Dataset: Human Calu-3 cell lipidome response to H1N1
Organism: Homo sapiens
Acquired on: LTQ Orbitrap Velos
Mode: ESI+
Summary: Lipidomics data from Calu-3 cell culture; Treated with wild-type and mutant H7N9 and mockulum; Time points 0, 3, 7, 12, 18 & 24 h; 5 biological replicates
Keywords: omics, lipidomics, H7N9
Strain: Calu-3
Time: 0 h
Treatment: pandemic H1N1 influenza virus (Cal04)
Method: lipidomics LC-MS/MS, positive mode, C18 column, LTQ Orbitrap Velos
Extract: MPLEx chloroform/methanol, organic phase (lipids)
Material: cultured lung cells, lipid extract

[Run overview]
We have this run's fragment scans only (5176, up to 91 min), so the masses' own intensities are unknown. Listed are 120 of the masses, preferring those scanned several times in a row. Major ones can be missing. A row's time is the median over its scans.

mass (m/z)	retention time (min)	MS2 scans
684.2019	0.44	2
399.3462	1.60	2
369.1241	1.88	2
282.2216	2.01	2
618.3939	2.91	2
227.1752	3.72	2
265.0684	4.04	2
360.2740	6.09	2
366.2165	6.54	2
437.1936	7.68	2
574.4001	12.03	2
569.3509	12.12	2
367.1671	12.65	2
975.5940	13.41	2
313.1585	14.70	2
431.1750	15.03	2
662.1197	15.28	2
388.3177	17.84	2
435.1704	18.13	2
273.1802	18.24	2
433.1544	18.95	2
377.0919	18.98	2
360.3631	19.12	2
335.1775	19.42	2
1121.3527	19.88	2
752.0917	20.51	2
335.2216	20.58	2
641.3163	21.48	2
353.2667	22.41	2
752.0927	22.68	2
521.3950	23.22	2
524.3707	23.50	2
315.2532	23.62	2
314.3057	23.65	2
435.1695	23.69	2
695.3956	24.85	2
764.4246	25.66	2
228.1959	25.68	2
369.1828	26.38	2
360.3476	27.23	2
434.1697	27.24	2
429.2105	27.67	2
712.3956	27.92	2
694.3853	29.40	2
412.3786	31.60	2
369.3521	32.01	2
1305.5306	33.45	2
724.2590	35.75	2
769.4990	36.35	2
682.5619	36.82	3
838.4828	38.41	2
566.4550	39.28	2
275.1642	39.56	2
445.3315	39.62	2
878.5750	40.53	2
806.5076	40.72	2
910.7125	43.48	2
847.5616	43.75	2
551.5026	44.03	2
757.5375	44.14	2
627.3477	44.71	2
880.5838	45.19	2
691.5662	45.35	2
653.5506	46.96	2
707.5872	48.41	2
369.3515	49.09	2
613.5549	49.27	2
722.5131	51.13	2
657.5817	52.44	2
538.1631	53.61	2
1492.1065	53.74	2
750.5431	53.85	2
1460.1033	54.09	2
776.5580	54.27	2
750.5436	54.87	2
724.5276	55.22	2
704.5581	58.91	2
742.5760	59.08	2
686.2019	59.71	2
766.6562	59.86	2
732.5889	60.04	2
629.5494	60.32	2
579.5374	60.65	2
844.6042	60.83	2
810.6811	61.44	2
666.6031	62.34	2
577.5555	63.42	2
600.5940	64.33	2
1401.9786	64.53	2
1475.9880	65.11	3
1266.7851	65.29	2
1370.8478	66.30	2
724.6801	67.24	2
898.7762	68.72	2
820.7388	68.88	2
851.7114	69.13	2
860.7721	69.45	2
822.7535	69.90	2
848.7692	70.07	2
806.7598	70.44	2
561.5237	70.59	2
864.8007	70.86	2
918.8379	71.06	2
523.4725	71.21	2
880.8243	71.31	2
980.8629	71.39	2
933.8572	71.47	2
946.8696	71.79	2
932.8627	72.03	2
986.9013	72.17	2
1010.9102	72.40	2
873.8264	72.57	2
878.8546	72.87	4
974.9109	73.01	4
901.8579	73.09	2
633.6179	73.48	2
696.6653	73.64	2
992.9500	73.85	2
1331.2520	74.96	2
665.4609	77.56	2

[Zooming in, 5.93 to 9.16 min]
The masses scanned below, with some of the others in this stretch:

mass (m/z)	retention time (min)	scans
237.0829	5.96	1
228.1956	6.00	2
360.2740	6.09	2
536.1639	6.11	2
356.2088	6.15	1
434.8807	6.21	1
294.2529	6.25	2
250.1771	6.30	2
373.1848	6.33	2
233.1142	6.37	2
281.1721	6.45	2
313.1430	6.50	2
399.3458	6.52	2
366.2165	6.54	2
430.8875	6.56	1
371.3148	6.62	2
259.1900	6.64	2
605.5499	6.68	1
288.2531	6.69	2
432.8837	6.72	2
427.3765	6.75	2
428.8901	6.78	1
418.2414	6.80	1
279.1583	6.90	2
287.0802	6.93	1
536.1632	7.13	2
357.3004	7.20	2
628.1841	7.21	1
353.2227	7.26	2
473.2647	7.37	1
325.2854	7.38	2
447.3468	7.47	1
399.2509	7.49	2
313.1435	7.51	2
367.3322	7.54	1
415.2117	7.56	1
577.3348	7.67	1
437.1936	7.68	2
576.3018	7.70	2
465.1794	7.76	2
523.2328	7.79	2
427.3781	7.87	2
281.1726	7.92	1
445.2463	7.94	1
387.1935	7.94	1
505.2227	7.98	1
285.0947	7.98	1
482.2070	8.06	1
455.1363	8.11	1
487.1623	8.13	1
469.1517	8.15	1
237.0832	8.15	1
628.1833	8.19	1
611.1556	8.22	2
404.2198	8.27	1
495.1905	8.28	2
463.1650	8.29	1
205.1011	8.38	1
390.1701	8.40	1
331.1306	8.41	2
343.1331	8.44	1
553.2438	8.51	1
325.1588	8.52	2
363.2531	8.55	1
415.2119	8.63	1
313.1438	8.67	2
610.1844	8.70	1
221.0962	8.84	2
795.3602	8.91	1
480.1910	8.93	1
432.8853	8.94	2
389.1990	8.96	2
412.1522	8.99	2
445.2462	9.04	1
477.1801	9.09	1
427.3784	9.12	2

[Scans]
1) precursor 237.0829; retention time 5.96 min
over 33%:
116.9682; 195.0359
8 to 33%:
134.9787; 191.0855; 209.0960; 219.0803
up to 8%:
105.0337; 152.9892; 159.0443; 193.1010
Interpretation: Reads as inorganic or metal-containing ion. A better scan would help confirm this. Estimated probability 0.91.

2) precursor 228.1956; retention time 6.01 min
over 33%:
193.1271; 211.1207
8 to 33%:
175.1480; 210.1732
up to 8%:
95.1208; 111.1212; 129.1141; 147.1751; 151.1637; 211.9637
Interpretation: Ion formula C13H26NO2+; adduct and structure open. A better scan would help confirm this. Some main peaks are unassigned, so the spectrum may be mixed.

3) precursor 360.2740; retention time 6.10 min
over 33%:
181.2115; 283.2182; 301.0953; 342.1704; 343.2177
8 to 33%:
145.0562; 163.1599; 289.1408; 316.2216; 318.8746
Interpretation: Ion formula C19H38NO5+; adduct and structure open. A better scan would help confirm this. Some main peaks are unassigned, so the spectrum may be mixed.

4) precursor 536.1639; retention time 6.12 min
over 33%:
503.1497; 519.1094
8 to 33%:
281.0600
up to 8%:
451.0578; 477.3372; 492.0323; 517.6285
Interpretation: Reads as siloxane background ion. A better scan would help confirm this. Estimated probability 0.93.

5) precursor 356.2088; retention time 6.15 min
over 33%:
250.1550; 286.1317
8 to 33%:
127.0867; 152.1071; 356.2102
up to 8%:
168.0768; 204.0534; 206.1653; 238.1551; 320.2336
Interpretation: By mass alone: 168.0768 C7H10N3O2+, 152.1071 C9H14NO+, 127.0867 C6H11N2O+. Formula: undetermined. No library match.

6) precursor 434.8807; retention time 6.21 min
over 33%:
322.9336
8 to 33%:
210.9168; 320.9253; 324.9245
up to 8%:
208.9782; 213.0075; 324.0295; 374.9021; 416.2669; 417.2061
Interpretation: Reads as inorganic or metal-containing ion. A better scan would help confirm this. Estimated probability 0.56.

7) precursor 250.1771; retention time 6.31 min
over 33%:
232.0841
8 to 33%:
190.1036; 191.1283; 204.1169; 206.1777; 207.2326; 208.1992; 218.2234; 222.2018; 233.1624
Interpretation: Ion formula probably C13H25NNaO2+. Another ion of the same compound would help confirm this. Some main peaks are unassigned, so the spectrum may be mixed.

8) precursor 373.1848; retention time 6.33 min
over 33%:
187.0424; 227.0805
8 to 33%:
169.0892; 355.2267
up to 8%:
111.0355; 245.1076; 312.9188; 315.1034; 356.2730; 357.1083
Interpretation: Ion formula C18H29O8+; adduct and structure open. A better scan would help confirm this. Some main peaks are unassigned, so the spectrum may be mixed.

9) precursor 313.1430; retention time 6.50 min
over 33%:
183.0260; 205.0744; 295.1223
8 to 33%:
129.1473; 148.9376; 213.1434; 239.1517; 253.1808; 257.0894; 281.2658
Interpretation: Ion formula C19H21O4+; adduct and structure open. A better scan would help confirm this. Some main peaks are unassigned, so the spectrum may be mixed.

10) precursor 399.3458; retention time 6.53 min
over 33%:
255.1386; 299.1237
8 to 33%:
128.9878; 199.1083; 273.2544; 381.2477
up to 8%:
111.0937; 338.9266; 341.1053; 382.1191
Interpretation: Ion formula C24H47O4+; adduct and structure open. A better scan would help confirm this. Some main peaks are unassigned, so the spectrum may be mixed.

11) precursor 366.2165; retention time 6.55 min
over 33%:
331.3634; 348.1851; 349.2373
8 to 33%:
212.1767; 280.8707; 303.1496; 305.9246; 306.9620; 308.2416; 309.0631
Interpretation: Ion formula C22H28N3O2+; adduct and structure open. A better scan would help confirm this.

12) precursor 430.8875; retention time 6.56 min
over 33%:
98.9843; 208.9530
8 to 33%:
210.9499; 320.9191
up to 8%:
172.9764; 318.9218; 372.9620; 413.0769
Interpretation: Reads as inorganic or metal-containing ion. Estimated probability 0.80.

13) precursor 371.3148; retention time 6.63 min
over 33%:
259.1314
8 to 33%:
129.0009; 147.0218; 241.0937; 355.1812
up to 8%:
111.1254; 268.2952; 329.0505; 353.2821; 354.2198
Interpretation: Ion formula C22H43O4+; adduct and structure open. A better scan would help confirm this. Some main peaks are unassigned, so the spectrum may be mixed.

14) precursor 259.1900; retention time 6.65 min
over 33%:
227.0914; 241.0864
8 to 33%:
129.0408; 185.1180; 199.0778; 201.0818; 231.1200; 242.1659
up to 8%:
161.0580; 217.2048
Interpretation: Ion formula probably C14H27O4+. A better scan would help confirm this. Some main peaks are unassigned, so the spectrum may be mixed.

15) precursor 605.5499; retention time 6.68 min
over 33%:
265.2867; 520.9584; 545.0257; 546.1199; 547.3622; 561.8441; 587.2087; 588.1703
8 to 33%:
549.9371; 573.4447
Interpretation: Ion formula C39H73O4+; adduct and structure open. A better scan would help confirm this.

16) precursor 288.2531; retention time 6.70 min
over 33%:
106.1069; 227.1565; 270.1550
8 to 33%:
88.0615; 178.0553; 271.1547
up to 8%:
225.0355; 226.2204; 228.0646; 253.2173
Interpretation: Ion formula probably C16H34NO3+. Some main peaks are unassigned, so the spectrum may be mixed.

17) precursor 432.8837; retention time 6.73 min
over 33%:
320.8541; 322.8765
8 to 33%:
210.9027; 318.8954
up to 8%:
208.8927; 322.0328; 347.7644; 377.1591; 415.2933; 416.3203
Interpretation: Reads as inorganic or metal-containing ion. Estimated probability 0.80.

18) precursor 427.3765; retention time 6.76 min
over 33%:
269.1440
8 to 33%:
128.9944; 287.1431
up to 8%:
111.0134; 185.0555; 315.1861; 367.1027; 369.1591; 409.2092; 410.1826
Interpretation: Ion formula C26H51O4+; adduct and structure open. A better scan would help confirm this. Some main peaks are unassigned, so the spectrum may be mixed.

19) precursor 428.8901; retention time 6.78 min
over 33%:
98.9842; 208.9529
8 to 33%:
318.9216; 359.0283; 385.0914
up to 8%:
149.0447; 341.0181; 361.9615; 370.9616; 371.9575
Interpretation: Ion formula C9H16Cl6O4P+; adduct and structure open.

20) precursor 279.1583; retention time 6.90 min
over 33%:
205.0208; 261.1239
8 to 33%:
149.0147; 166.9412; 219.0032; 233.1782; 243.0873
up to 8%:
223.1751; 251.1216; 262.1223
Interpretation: Ion formula probably C16H23O4+. A better scan would help confirm this. Some main peaks are unassigned, so the spectrum may be mixed.

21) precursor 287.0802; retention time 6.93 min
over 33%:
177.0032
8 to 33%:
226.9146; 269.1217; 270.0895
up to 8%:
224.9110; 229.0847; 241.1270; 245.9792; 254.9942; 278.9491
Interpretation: Ion formula probably C9H21O6P2+. A better scan would help confirm this. Some main peaks are unassigned, so the spectrum may be mixed.

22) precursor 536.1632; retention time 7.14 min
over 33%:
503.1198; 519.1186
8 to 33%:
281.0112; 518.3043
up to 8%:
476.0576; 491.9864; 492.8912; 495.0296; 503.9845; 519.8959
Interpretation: Reads as siloxane background ion. A better scan would help confirm this. Estimated probability 0.93.

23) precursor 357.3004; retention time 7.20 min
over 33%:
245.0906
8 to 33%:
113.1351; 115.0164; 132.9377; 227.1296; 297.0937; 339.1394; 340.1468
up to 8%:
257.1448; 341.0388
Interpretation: Ion formula C21H41O4+; adduct and structure open. A better scan would help confirm this. Some main peaks are unassigned, so the spectrum may be mixed.

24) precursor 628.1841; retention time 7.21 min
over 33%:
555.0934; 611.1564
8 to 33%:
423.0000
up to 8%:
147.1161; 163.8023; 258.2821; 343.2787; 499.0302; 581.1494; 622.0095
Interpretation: Losses from the precursor: NH3 to 611.1564. Formula candidates: C22H34N3O18+ 0.68; C34H30NO11+ 0.10. Under C22H34N3O18+: fragments: 611.1564 C22H31N2O18+, 555.0934 C18H23N2O18+, 423.0000 C8H11N2O18+. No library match.

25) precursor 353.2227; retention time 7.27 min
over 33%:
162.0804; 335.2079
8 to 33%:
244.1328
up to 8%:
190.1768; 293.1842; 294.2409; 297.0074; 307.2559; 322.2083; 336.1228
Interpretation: Ion formula probably C22H29N2O2+.

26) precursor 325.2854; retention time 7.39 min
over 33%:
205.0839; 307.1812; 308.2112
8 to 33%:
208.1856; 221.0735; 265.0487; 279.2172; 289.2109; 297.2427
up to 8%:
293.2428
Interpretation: Ion formula C19H37N2O2+; adduct and structure open. A better scan would help confirm this. Some main peaks are unassigned, so the spectrum may be mixed.

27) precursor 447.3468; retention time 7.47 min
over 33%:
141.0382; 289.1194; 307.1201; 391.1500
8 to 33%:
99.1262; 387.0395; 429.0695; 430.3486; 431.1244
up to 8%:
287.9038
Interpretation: Ion formula probably C28H47O4+. Some main peaks are unassigned, so the spectrum may be mixed.

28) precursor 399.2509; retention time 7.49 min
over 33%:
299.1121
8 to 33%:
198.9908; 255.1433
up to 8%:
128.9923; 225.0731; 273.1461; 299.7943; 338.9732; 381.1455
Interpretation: Ion formula C18H40O7P+; adduct and structure open. A better scan would help confirm this. Some main peaks are unassigned, so the spectrum may be mixed.

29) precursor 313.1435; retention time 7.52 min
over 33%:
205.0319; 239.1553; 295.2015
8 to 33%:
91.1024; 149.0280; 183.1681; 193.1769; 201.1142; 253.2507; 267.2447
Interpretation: Ion formula C19H21O4+; adduct and structure open. A better scan would help confirm this. Some main peaks are unassigned, so the spectrum may be mixed.

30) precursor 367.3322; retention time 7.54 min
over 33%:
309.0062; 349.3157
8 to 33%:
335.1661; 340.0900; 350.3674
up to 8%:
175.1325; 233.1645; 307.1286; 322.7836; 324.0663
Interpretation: Ion formula C22H43N2O2+; adduct and structure open. A better scan would help confirm this. Some main peaks are unassigned, so the spectrum may be mixed.

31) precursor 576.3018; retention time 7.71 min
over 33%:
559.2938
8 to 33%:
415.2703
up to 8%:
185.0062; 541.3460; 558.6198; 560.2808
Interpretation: Ion formula C27H46NO12+; adduct and structure open. A better scan would help confirm this.

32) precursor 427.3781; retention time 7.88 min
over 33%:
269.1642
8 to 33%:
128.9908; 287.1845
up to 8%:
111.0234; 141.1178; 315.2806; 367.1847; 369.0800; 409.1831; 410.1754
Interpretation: Ion formula C26H51O4+; adduct and structure open. A better scan would help confirm this. Some main peaks are unassigned, so the spectrum may be mixed.

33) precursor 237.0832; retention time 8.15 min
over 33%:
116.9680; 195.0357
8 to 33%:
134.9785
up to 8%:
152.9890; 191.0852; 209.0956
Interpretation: Reads as inorganic or metal-containing ion. Estimated probability 0.93.

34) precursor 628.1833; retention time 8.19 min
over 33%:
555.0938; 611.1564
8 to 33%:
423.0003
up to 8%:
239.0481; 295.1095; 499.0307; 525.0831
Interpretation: Losses from the precursor: NH3 to 611.1564. Formula candidates: C22H34N3O18+ 0.55; C25H35NNaO16+ 0.17; C34H30NO11+ 0.16. Under C22H34N3O18+: assigned product ions: 611.1564 C22H31N2O18+, 555.0938 C18H23N2O18+, 499.0307 C14H15N2O18+, 423.0003 C8H11N2O18+. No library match.

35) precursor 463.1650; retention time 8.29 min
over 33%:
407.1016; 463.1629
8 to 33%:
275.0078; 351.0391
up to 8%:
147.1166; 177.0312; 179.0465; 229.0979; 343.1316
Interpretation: Losses from the precursor: C4H8 to 407.1016. Formula candidates: C20H33O8P2+ 0.37. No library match.

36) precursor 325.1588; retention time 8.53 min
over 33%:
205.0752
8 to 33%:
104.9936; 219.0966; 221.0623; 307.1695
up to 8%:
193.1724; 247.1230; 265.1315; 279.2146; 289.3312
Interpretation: Ion formula C24H21O+; adduct and structure open. A better scan would help confirm this. Some main peaks are unassigned, so the spectrum may be mixed.

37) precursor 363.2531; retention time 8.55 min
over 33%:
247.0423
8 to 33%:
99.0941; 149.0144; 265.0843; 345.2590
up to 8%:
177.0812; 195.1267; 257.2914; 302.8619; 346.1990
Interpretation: Ion formula probably C22H35O4+. A better scan would help confirm this. Some main peaks are unassigned, so the spectrum may be mixed.

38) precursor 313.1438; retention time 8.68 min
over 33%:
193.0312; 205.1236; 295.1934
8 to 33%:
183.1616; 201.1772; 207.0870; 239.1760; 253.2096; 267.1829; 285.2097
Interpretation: Ion formula probably C19H21O4+. A better scan would help confirm this. Some main peaks are unassigned, so the spectrum may be mixed.

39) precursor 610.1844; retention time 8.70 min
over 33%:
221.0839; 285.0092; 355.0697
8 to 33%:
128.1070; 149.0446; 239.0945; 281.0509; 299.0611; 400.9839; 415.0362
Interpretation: By mass alone: 149.0446 C5H9O5+, 128.1070 C7H14NO+. Formula: undetermined. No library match.

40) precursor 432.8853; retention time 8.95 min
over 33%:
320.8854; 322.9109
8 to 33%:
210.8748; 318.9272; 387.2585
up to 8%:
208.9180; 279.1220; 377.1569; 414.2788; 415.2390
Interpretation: Reads as inorganic or metal-containing ion. A better scan would help confirm this. Estimated probability 0.78.

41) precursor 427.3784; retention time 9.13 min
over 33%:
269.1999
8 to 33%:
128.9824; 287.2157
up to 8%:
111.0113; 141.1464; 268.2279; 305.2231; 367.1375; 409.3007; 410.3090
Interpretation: Ion formula C26H51O4+; adduct and structure open. A better scan would help confirm this. Some main peaks are unassigned, so the spectrum may be mixed.

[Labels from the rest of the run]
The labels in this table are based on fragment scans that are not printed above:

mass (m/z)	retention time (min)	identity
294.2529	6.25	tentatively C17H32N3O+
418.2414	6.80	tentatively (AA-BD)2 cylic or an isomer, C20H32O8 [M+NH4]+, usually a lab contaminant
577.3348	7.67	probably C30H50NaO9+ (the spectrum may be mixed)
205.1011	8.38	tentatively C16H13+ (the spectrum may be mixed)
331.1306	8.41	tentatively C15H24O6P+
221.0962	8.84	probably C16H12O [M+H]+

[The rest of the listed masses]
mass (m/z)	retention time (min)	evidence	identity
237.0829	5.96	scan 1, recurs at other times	probably an inorganic or metal-containing ion (perhaps background, or a peak's tail)
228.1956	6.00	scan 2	probably C13H26NO2+ (the spectrum may be mixed)
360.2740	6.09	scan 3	probably C19H38NO5+ (the spectrum may be mixed)
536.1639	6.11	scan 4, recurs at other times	probably a siloxane background ion (perhaps background, or a peak's tail)
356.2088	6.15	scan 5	no label
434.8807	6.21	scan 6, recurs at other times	probably an inorganic or metal-containing ion (perhaps background, or a peak's tail)
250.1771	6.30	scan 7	tentatively C13H25NNaO2+ (the spectrum may be mixed)
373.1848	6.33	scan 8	probably C18H29O8+ (the spectrum may be mixed)
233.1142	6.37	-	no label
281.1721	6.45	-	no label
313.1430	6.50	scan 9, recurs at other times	probably C19H21O4+ (the spectrum may be mixed) (perhaps background, or a peak's tail)
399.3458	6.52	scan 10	probably C24H47O4+ (the spectrum may be mixed)
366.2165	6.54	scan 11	probably C22H28N3O2+
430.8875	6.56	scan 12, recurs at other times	probably an inorganic or metal-containing ion (perhaps background, or a peak's tail)
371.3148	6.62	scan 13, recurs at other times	probably C22H43O4+ (the spectrum may be mixed) (perhaps background, or a peak's tail)
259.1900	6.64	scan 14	tentatively C14H27O4+ (the spectrum may be mixed)
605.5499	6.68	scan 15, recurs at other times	probably C39H73O4+ (perhaps background, or a peak's tail)
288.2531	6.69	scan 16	tentatively C16H34NO3+ (the spectrum may be mixed)
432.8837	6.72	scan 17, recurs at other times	probably an inorganic or metal-containing ion (perhaps background, or a peak's tail)
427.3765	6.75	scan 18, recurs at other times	probably C26H51O4+ (the spectrum may be mixed) (perhaps background, or a peak's tail)
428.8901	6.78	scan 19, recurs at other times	probably C9H16Cl6O4P+ (perhaps background, or a peak's tail)
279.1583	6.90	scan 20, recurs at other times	tentatively C16H23O4+ (the spectrum may be mixed) (perhaps background, or a peak's tail)
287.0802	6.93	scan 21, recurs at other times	tentatively C9H21O6P2+ (the spectrum may be mixed) (perhaps background, or a peak's tail)
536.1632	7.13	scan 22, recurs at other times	probably a siloxane background ion (perhaps background, or a peak's tail)
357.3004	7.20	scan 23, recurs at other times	probably C21H41O4+ (the spectrum may be mixed) (perhaps background, or a peak's tail)
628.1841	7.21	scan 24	no label
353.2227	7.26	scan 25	tentatively C22H29N2O2+
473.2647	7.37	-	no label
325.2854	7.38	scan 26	probably C19H37N2O2+ (the spectrum may be mixed)
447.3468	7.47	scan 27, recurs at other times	tentatively C28H47O4+ (the spectrum may be mixed) (perhaps background, or a peak's tail)
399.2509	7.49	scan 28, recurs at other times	probably C18H40O7P+ (the spectrum may be mixed) (perhaps background, or a peak's tail)
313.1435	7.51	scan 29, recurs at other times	probably C19H21O4+ (the spectrum may be mixed) (perhaps background, or a peak's tail)
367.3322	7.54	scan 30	probably C22H43N2O2+ (the spectrum may be mixed)
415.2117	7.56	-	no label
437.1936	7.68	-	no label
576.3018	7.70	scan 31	probably C27H46NO12+
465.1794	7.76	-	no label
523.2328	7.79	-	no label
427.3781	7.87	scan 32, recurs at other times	probably C26H51O4+ (the spectrum may be mixed) (perhaps background, or a peak's tail)
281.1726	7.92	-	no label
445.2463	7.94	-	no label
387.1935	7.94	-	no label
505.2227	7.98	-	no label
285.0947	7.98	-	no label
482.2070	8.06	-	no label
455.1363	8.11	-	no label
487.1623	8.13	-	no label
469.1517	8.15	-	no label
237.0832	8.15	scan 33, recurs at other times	probably an inorganic or metal-containing ion (perhaps background, or a peak's tail)
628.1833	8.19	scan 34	no label
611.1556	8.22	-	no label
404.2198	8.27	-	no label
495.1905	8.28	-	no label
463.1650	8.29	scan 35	no label
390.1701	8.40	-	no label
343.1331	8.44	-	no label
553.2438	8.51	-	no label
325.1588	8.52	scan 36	probably C24H21O+ (the spectrum may be mixed)
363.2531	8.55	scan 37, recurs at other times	tentatively C22H35O4+ (the spectrum may be mixed) (perhaps background, or a peak's tail)
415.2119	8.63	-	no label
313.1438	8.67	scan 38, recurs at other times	tentatively C19H21O4+ (the spectrum may be mixed) (perhaps background, or a peak's tail)
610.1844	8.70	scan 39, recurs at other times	no label (perhaps background, or a peak's tail)
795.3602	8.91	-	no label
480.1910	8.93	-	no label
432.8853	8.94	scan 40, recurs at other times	probably an inorganic or metal-containing ion (perhaps background, or a peak's tail)
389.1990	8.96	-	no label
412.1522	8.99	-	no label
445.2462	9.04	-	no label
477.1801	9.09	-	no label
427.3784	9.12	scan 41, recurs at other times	probably C26H51O4+ (the spectrum may be mixed) (perhaps background, or a peak's tail)